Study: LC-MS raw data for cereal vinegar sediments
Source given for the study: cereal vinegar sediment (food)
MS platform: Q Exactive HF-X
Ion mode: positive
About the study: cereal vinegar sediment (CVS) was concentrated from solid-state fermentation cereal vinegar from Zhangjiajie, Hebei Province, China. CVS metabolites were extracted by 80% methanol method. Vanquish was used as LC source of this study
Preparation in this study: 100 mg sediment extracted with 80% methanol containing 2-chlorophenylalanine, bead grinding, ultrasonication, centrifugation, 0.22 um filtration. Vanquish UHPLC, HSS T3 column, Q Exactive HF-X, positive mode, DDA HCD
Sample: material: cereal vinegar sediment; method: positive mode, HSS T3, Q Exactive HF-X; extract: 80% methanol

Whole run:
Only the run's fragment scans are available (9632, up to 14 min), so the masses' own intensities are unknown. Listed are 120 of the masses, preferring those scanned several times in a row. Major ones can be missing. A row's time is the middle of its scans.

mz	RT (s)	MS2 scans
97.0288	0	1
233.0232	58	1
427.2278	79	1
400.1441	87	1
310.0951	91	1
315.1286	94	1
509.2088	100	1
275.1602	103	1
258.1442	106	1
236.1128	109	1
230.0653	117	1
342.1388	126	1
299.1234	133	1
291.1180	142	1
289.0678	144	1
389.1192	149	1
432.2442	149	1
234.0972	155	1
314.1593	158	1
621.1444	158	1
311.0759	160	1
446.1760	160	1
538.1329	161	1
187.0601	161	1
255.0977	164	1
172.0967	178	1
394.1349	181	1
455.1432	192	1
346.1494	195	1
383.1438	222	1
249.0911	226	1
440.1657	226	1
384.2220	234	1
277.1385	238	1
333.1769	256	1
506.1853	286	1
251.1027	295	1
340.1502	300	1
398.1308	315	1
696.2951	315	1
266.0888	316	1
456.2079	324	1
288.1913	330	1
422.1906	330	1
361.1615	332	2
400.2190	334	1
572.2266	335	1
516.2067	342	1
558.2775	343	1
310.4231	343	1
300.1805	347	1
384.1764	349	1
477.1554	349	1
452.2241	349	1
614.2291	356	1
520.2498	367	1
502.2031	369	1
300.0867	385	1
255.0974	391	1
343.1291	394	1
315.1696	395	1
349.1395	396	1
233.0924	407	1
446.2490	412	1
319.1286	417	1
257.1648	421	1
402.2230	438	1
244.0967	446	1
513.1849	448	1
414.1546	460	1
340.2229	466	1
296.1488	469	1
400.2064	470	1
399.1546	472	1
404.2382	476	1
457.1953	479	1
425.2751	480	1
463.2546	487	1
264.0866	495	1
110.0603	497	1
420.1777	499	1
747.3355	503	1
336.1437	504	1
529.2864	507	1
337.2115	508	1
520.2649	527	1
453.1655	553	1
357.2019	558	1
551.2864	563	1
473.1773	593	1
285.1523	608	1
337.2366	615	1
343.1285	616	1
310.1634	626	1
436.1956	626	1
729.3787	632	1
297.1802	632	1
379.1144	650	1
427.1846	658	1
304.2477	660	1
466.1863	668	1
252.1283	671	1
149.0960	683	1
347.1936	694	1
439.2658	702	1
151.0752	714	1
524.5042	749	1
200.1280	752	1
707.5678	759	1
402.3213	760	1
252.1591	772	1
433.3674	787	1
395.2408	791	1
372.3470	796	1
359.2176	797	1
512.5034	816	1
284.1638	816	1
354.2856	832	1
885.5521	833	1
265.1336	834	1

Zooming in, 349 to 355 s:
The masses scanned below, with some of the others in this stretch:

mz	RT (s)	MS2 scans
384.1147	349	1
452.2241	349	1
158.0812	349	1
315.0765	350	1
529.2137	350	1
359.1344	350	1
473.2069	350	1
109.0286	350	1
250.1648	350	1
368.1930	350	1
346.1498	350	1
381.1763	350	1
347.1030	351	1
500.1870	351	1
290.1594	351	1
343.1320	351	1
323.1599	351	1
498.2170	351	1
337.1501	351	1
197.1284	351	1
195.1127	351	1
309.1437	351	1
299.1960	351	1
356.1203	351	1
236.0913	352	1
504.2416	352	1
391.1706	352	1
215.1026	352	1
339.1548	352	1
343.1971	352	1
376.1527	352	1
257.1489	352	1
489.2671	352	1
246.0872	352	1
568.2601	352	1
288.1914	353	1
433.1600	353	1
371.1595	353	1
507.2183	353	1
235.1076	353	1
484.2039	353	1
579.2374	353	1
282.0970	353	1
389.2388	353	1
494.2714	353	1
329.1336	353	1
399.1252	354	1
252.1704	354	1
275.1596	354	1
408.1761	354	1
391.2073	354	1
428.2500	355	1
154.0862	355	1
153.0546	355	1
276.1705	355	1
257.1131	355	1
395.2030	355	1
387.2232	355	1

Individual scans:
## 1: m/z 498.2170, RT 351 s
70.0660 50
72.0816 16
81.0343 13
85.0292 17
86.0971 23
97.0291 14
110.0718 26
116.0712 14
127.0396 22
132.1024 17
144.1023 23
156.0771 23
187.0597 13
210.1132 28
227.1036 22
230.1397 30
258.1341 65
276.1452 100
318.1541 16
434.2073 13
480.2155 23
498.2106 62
Fragments with one fitting formula: 156.0771 C6H10N3O2+, 144.1023 C7H14NO2+, 132.1024 C6H14NO2+, 127.0396 C6H7O3+, 116.0712 C5H10NO2+, 110.0718 C5H8N3+, 97.0291 C5H5O2+, 86.0971 C5H12N+, 85.0292 C4H5O2+, 81.0343 C5H5O+, 72.0816 C4H10N+, 70.0660 C4H8N+.

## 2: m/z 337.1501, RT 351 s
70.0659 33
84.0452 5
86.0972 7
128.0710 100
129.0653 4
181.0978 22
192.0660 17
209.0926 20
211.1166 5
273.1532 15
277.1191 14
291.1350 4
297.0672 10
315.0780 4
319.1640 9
Best ion formula, uncertain: C15H21N4O5+. Confidence 0.56.
Assigned peaks:
  m/z 70.0659 C4H8N+
  m/z 84.0452 C4H6NO+
  m/z 86.0972 C5H12N+
  m/z 128.0710 C6H10NO2+
  m/z 181.0978 C9H13N2O2+
  m/z 192.0660 C10H10NO3+
  m/z 209.0926 C10H13N2O3+
  m/z 277.1191 C14H17N2O4+ (loss of CH4N2O)

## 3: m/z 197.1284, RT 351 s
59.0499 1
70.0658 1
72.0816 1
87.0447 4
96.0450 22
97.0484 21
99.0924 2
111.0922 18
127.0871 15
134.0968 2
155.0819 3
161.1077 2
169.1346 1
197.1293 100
The ion is C10H17N2O2+. Confidence 0.95.
Assigned peaks:
  m/z 59.0499 C3H7O+
  m/z 70.0658 C4H8N+
  m/z 72.0816 C4H10N+
  m/z 87.0447 C4H7O2+
  m/z 96.0450 C5H6NO+
  m/z 99.0924 C5H11N2+ (loss of C5H6O2)
  m/z 111.0922 C6H11N2+ (loss of C4H6O2)
  m/z 127.0871 C6H11N2O+ (loss of C4H6O)
  m/z 134.0968 C9H12N+ (loss of CH5NO2)
  m/z 155.0819 C7H11N2O2+ (loss of C3H6)
  m/z 161.1077 C10H13N2+ (loss of 2 H2O)
  m/z 169.1346 C9H17N2O+ (loss of CO)
  m/z 197.1293 C10H17N2O2+ precursor

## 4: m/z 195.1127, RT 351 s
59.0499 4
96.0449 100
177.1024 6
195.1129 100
The ion is C10H15N2O2+. Confidence 0.99.
Assigned peaks:
  m/z 59.0499 C3H7O+
  m/z 96.0449 C5H6NO+ (loss of C5H9NO)
  m/z 177.1024 C10H13N2O+ (loss of H2O)
  m/z 195.1129 C10H15N2O2+ precursor

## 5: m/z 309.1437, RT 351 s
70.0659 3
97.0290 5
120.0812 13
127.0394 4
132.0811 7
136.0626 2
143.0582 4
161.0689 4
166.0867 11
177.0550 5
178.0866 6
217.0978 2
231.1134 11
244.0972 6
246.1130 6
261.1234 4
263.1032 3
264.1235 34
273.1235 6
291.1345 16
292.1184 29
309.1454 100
The ion is C15H21N2O5+. Confidence 0.98.
Assigned peaks:
  m/z 70.0659 C4H8N+
  m/z 97.0290 C5H5O2+
  m/z 120.0812 C8H10N+
  m/z 127.0394 C6H7O3+
  m/z 132.0811 C9H10N+
  m/z 166.0867 C9H12NO2+
  m/z 177.0550 C10H9O3+
  m/z 178.0866 C10H12NO2+
  m/z 217.0978 C12H13N2O2+ (loss of C3H8O3)
  m/z 231.1134 C13H15N2O2+ (loss of C2H6O3)
  m/z 244.0972 C14H14NO3+
  m/z 246.1130 C14H16NO3+ (loss of CH5NO2)
  m/z 263.1032 C13H15N2O4+ (loss of C2H6O)
  m/z 264.1235 C14H18NO4+ (loss of CH3NO)
  m/z 291.1345 C15H19N2O4+ (loss of H2O)
  m/z 292.1184 C15H18NO5+ (loss of NH3)
  m/z 309.1454 C15H21N2O5+ precursor

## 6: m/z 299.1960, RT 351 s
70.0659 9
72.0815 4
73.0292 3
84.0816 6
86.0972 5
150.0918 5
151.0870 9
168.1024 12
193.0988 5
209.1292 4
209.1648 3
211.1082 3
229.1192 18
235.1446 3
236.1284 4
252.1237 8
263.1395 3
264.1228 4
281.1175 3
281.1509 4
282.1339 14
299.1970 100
Fragments with one fitting formula: 151.0870 C8H11N2O+, 150.0918 C9H12NO+, 86.0972 C5H12N+, 84.0816 C5H10N+, 73.0292 C3H5O2+, 72.0815 C4H10N+, 70.0659 C4H8N+.

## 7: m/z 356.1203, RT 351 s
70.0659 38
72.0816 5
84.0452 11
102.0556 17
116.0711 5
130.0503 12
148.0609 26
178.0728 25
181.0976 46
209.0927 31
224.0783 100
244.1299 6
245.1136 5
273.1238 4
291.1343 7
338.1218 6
C13H18N5O7+; most likely C13H17N5O7 as [M+H]+. No structure assigned. Confidence 0.98.
Assigned peaks:
  m/z 70.0659 C4H8N+
  m/z 72.0816 C4H10N+
  m/z 84.0452 C4H6NO+
  m/z 102.0556 C4H8NO2+
  m/z 116.0711 C5H10NO2+
  m/z 130.0503 C5H8NO3+
  m/z 148.0609 C5H10NO4+
  m/z 178.0728 C7H8N5O+
  m/z 181.0976 C9H13N2O2+
  m/z 209.0927 C10H13N2O3+
  m/z 224.0783 C8H10N5O3+
  m/z 244.1299 C10H18N3O4+
  m/z 245.1136 C10H17N2O5+
Structure candidates for C13H17N5O7 [M+H]+, most likely first:
  CC(Nc1nc(O)c2ncn(C3OC(CO)C(O)C3O)c2n1)C(=O)O, p=0.10
  something else, p=0.90

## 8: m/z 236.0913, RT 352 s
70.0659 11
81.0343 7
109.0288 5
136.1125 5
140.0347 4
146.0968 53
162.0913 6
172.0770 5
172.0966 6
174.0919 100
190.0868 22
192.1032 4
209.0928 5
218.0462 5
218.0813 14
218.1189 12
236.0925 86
The ion is C12H14NO4+. Confidence 1.00.
Assigned peaks:
  m/z 70.0659 C4H8N+
  m/z 81.0343 C5H5O+
  m/z 109.0288 C6H5O2+
  m/z 136.1125 C9H14N+ (loss of C3O4)
  m/z 140.0347 C6H6NO3+ (loss of C6H8O)
  m/z 146.0968 C10H12N+ (loss of C2H2O4)
  m/z 162.0913 C10H12NO+ (loss of C2H2O3)
  m/z 172.0770 C11H10NO+ (loss of CH2O2 + H2O)
  m/z 174.0919 C11H12NO+ (loss of CH2O3)
  m/z 190.0868 C11H12NO2+ (loss of CH2O2)
  m/z 192.1032 C11H14NO2+ (loss of CO2)
  m/z 218.0813 C12H12NO3+ (loss of H2O)
  m/z 236.0925 C12H14NO4+ precursor

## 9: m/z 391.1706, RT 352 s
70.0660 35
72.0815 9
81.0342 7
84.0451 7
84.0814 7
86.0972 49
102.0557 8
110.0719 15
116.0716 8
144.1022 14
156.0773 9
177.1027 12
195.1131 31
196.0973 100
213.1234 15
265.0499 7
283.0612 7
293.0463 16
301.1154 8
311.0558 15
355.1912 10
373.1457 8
Best ion formula, uncertain: C16H27N2O9+. This ion alone may not settle the call. Confidence 0.51.
Assigned peaks:
  m/z 70.0660 C4H8N+
  m/z 72.0815 C4H10N+
  m/z 81.0342 C5H5O+
  m/z 84.0451 C4H6NO+
  m/z 84.0814 C5H10N+
  m/z 86.0972 C5H12N+
  m/z 102.0557 C4H8NO2+
  m/z 116.0716 C5H10NO2+
  m/z 144.1022 C7H14NO2+
  m/z 177.1027 C10H13N2O+
  m/z 195.1131 C10H15N2O2+
  m/z 196.0973 C10H14NO3+
  m/z 213.1234 C10H17N2O3+

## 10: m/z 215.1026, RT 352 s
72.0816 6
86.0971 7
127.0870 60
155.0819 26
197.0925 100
C9H15N2O4+; most likely C9H14N2O4 as [M+H]+. No structure assigned. Confidence 0.99. Class: Carboxylic acids and derivatives.
Assigned peaks:
  m/z 72.0816 C4H10N+
  m/z 86.0971 C5H12N+
  m/z 127.0870 C6H11N2O+ (loss of C3H4O3)
  m/z 155.0819 C7H11N2O2+ (loss of C2H4O2)
  m/z 197.0925 C9H13N2O3+ (loss of H2O)
Structure candidates for C9H14N2O4 [M+H]+, most likely first:
  Cairomycin A, CC(C)C1NC(=O)C(CC(=O)O)NC1=O, p=0.10
  something else, p=0.90

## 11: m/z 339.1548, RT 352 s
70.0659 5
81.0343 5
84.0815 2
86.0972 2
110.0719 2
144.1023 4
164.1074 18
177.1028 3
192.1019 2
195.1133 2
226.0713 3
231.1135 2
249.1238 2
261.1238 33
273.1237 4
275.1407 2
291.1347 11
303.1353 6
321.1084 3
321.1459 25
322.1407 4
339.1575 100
The ion is C16H23N2O6+. Confidence 0.98.
Assigned peaks:
  m/z 70.0659 C4H8N+
  m/z 81.0343 C5H5O+
  m/z 84.0815 C5H10N+
  m/z 86.0972 C5H12N+
  m/z 144.1023 C7H14NO2+
  m/z 164.1074 C10H14NO+
  m/z 177.1028 C10H13N2O+
  m/z 192.1019 C11H14NO2+
  m/z 195.1133 C10H15N2O2+
  m/z 226.0713 C10H12NO5+
  m/z 231.1135 C13H15N2O2+
  m/z 249.1238 C13H17N2O3+ (loss of C3H6O3)
  m/z 261.1238 C14H17N2O3+ (loss of C2H6O3)
  m/z 273.1237 C15H17N2O3+
  m/z 275.1407 C15H19N2O3+ (loss of CH2O2 + H2O)
  m/z 291.1347 C15H19N2O4+ (loss of CH4O2)
  m/z 303.1353 C16H19N2O4+ (loss of 2 H2O)
  m/z 321.1459 C16H21N2O5+ (loss of H2O)
  m/z 339.1575 C16H23N2O6+ precursor

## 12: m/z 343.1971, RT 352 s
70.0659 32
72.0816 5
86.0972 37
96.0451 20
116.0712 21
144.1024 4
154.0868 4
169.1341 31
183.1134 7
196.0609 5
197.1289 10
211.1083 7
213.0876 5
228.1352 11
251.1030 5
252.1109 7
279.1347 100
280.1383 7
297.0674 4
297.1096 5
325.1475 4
Best ion formula, uncertain: C15H27N4O5+. Confidence 0.51.
Assigned peaks:
  m/z 70.0659 C4H8N+
  m/z 72.0816 C4H10N+
  m/z 86.0972 C5H12N+
  m/z 96.0451 C5H6NO+
  m/z 116.0712 C5H10NO2+
  m/z 144.1024 C7H14NO2+
  m/z 154.0868 C8H12NO2+
  m/z 169.1341 C9H17N2O+
  m/z 183.1134 C9H15N2O2+
  m/z 196.0609 C9H10NO4+
  m/z 197.1289 C10H17N2O2+
  m/z 211.1083 C10H15N2O3+
  m/z 213.0876 C9H13N2O4+
  m/z 228.1352 C10H18N3O3+
  m/z 251.1030 C12H15N2O4+
  m/z 279.1347 C14H19N2O4+

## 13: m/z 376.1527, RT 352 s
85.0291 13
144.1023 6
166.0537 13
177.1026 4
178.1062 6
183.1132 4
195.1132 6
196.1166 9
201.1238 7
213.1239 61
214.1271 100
Fragments with one fitting formula: 144.1023 C7H14NO2+, 85.0291 C4H5O2+.

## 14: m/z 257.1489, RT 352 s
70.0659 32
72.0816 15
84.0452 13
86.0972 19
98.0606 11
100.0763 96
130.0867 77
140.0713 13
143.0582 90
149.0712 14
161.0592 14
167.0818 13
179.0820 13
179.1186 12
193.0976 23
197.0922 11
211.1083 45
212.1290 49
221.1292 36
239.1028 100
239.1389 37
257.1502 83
Best ion formula, uncertain: C12H21N2O4+. Confidence 0.56.
Assigned peaks:
  m/z 70.0659 C4H8N+
  m/z 72.0816 C4H10N+
  m/z 84.0452 C4H6NO+
  m/z 86.0972 C5H12N+
  m/z 98.0606 C5H8NO+
  m/z 100.0763 C5H10NO+
  m/z 130.0867 C6H12NO2+
  m/z 140.0713 C7H10NO2+
  m/z 167.0818 C8H11N2O2+ (loss of C4H10O2)
  m/z 179.0820 C9H11N2O2+
  m/z 179.1186 C10H15N2O+ (loss of C2H6O3)
  m/z 193.0976 C10H13N2O2+
  m/z 197.0922 C9H13N2O3+ (loss of C3H8O)
  m/z 211.1083 C10H15N2O3+ (loss of C2H6O)
  m/z 212.1290 C11H18NO3+ (loss of CH3NO)
  m/z 221.1292 C12H17N2O2+ (loss of 2 H2O)
  m/z 257.1502 C12H21N2O4+ precursor

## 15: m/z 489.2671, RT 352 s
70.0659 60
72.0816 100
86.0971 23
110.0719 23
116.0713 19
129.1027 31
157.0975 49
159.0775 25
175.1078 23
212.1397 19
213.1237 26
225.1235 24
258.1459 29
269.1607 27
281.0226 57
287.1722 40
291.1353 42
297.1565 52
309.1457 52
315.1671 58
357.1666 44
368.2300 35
Fragments with one fitting formula: 159.0775 C6H11N2O3+, 157.0975 C7H13N2O2+, 129.1027 C6H13N2O+, 116.0713 C5H10NO2+, 110.0719 C5H8N3+, 86.0971 C5H12N+, 72.0816 C4H10N+, 70.0659 C4H8N+.

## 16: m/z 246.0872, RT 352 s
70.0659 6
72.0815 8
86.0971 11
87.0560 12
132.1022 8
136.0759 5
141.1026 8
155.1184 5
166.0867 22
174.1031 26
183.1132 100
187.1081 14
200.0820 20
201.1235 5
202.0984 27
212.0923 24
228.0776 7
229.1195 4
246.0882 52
Mass differences fit CO2 to 202.0984, CH2O2 to 200.0820. Fragments with one fitting formula: 174.1031 C10H12N3+, 87.0560 C3H7N2O+, 72.0815 C4H10N+, 70.0659 C4H8N+.

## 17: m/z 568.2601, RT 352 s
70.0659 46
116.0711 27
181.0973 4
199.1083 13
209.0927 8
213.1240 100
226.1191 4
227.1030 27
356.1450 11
C25H38N5O10+; most likely C25H37N5O10 as [M+H]+. No structure assigned. Confidence 0.99. Class: Polypeptides.
Assigned peaks:
  m/z 70.0659 C4H8N+
  m/z 116.0711 C5H10NO2+
  m/z 181.0973 C9H13N2O2+
  m/z 199.1083 C9H15N2O3+
  m/z 209.0927 C10H13N2O3+
  m/z 213.1240 C10H17N2O3+
  m/z 226.1191 C10H16N3O3+
  m/z 227.1030 C10H15N2O4+

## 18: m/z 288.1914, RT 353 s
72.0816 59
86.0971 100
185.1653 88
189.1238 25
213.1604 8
C13H26N3O4+; most likely C13H25N3O4 as [M+H]+. No structure assigned. Confidence 0.99. Class: Polypeptides.
Assigned peaks:
  m/z 72.0816 C4H10N+
  m/z 86.0971 C5H12N+
  m/z 185.1653 C10H21N2O+
  m/z 189.1238 C8H17N2O3+ (loss of C5H9NO)
  m/z 213.1604 C11H21N2O2+ (loss of C2H5NO2)
Structure candidates for C13H25N3O4 [M+H]+, most likely first:
  Ile-Val-Gly, CCC(C)C(N)C(=O)NC(C(=O)NCC(=O)O)C(C)C, p=0.43
  Val-Ile-Gly, CCC(C)C(NC(=O)C(N)C(C)C)C(=O)NCC(=O)O, p=0.04
  something else, p=0.53

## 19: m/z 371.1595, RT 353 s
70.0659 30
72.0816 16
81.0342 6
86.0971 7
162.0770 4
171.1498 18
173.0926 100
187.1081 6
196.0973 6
Ranked ion formulas (unconfirmed): C20H23N2O5+ 0.60. The first would be C20H22N2O5 as [M+H]+. Under C20H23N2O5+: fragment formulas: 196.0973 C10H14NO3+, 187.1081 C8H15N2O3+, 173.0926 C7H13N2O3+, 162.0770 C6H12NO4+, 86.0971 C5H12N+, 81.0342 C5H5O+, 72.0816 C4H10N+, 70.0659 C4H8N+.

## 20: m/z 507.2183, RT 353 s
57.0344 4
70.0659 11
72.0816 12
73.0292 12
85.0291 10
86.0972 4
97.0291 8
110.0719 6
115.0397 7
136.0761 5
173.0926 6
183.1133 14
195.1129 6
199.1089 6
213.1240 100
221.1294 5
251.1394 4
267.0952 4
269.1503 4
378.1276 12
C21H35N2O12+; most likely C21H34N2O12 as [M+H]+. No structure assigned. Confidence 0.95.
Assigned peaks:
  m/z 57.0344 C3H5O+
  m/z 70.0659 C4H8N+
  m/z 72.0816 C4H10N+
  m/z 73.0292 C3H5O2+
  m/z 85.0291 C4H5O2+
  m/z 86.0972 C5H12N+
  m/z 97.0291 C5H5O2+
  m/z 115.0397 C5H7O3+
  m/z 136.0761 C8H10NO+
  m/z 173.0926 C7H13N2O3+
  m/z 183.1133 C9H15N2O2+
  m/z 195.1129 C10H15N2O2+
  m/z 199.1089 C9H15N2O3+
  m/z 213.1240 C10H17N2O3+
  m/z 221.1294 C12H17N2O2+
  m/z 251.1394 C13H19N2O3+
  m/z 269.1503 C13H21N2O4+
  m/z 378.1276 C14H22N2O10+•

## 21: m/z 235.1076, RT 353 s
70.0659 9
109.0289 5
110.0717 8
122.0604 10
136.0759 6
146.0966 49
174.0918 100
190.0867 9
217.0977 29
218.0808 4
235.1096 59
The ion is C12H15N2O3+. Confidence 1.00.
Assigned peaks:
  m/z 70.0659 C4H8N+
  m/z 109.0289 C6H5O2+
  m/z 122.0604 C7H8NO+
  m/z 136.0759 C8H10NO+ (loss of C4H5NO2)
  m/z 146.0966 C10H12N+ (loss of C2H3NO3)
  m/z 174.0918 C11H12NO+ (loss of CH3NO2)
  m/z 190.0867 C11H12NO2+ (loss of CH3NO)
  m/z 217.0977 C12H13N2O2+ (loss of H2O)
  m/z 235.1096 C12H15N2O3+ precursor

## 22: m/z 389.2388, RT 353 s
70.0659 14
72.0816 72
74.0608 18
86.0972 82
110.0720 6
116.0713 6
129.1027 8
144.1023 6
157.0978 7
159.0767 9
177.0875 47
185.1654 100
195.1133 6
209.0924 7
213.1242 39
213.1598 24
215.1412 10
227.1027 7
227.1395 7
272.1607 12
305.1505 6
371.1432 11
C17H33N4O6+; most likely C17H32N4O6 as [M+H]+. No structure assigned. Confidence 0.95. Class: Polypeptides.
Assigned peaks:
  m/z 70.0659 C4H8N+
  m/z 72.0816 C4H10N+
  m/z 74.0608 C3H8NO+
  m/z 86.0972 C5H12N+
  m/z 110.0720 C5H8N3+
  m/z 116.0713 C5H10NO2+
  m/z 129.1027 C6H13N2O+
  m/z 144.1023 C7H14NO2+
  m/z 157.0978 C7H13N2O2+
  m/z 159.0767 C6H11N2O3+
  m/z 177.0875 C6H13N2O4+
  m/z 185.1654 C10H21N2O+
  m/z 195.1133 C10H15N2O2+
  m/z 209.0924 C10H13N2O3+
  m/z 213.1242 C10H17N2O3+
  m/z 213.1598 C11H21N2O2+
  m/z 227.1027 C10H15N2O4+
  m/z 227.1395 C11H19N2O3+

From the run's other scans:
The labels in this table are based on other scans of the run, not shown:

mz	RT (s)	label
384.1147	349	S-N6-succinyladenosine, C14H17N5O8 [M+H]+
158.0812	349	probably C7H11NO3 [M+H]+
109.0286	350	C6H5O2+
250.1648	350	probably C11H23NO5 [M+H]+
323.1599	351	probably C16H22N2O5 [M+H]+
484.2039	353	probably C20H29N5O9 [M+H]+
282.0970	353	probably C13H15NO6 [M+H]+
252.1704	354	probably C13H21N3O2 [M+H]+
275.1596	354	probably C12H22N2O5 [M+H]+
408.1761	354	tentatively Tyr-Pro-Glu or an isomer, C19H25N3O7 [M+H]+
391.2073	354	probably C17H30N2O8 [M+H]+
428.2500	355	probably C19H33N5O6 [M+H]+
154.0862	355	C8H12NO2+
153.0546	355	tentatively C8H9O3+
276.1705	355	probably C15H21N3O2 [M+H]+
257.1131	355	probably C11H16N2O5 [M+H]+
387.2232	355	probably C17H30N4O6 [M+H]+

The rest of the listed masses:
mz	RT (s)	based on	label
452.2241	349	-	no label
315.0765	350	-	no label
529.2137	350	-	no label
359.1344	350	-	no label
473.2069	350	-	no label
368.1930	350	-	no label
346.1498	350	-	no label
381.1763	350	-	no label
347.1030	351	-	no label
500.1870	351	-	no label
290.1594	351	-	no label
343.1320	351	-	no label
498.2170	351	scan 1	no label
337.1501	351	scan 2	tentatively C15H21N4O5+
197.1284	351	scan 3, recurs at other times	C10H17N2O2+ (perhaps background, or a peak's tail)
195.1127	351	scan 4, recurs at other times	C10H15N2O2+ (perhaps background, or a peak's tail)
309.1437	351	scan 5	C15H21N2O5+
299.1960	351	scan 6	no label
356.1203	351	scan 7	probably C13H17N5O7 [M+H]+
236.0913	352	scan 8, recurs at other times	C12H14NO4+ (perhaps background, or a peak's tail)
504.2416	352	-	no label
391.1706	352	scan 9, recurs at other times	tentatively C16H27N2O9+ (perhaps background, or a peak's tail)
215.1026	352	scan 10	probably C9H14N2O4 [M+H]+
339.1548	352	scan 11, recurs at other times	C16H23N2O6+ (perhaps background, or a peak's tail)
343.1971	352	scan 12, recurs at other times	tentatively C15H27N4O5+ (perhaps background, or a peak's tail)
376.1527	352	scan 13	no label
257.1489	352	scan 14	tentatively C12H21N2O4+
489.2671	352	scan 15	no label
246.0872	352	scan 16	no label
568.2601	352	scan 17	probably C25H37N5O10 [M+H]+
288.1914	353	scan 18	probably C13H25N3O4 [M+H]+
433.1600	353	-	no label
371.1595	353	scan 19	no label
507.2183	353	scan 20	probably C21H34N2O12 [M+H]+
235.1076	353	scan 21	C12H15N2O3+
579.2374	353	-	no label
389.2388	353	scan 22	probably C17H32N4O6 [M+H]+
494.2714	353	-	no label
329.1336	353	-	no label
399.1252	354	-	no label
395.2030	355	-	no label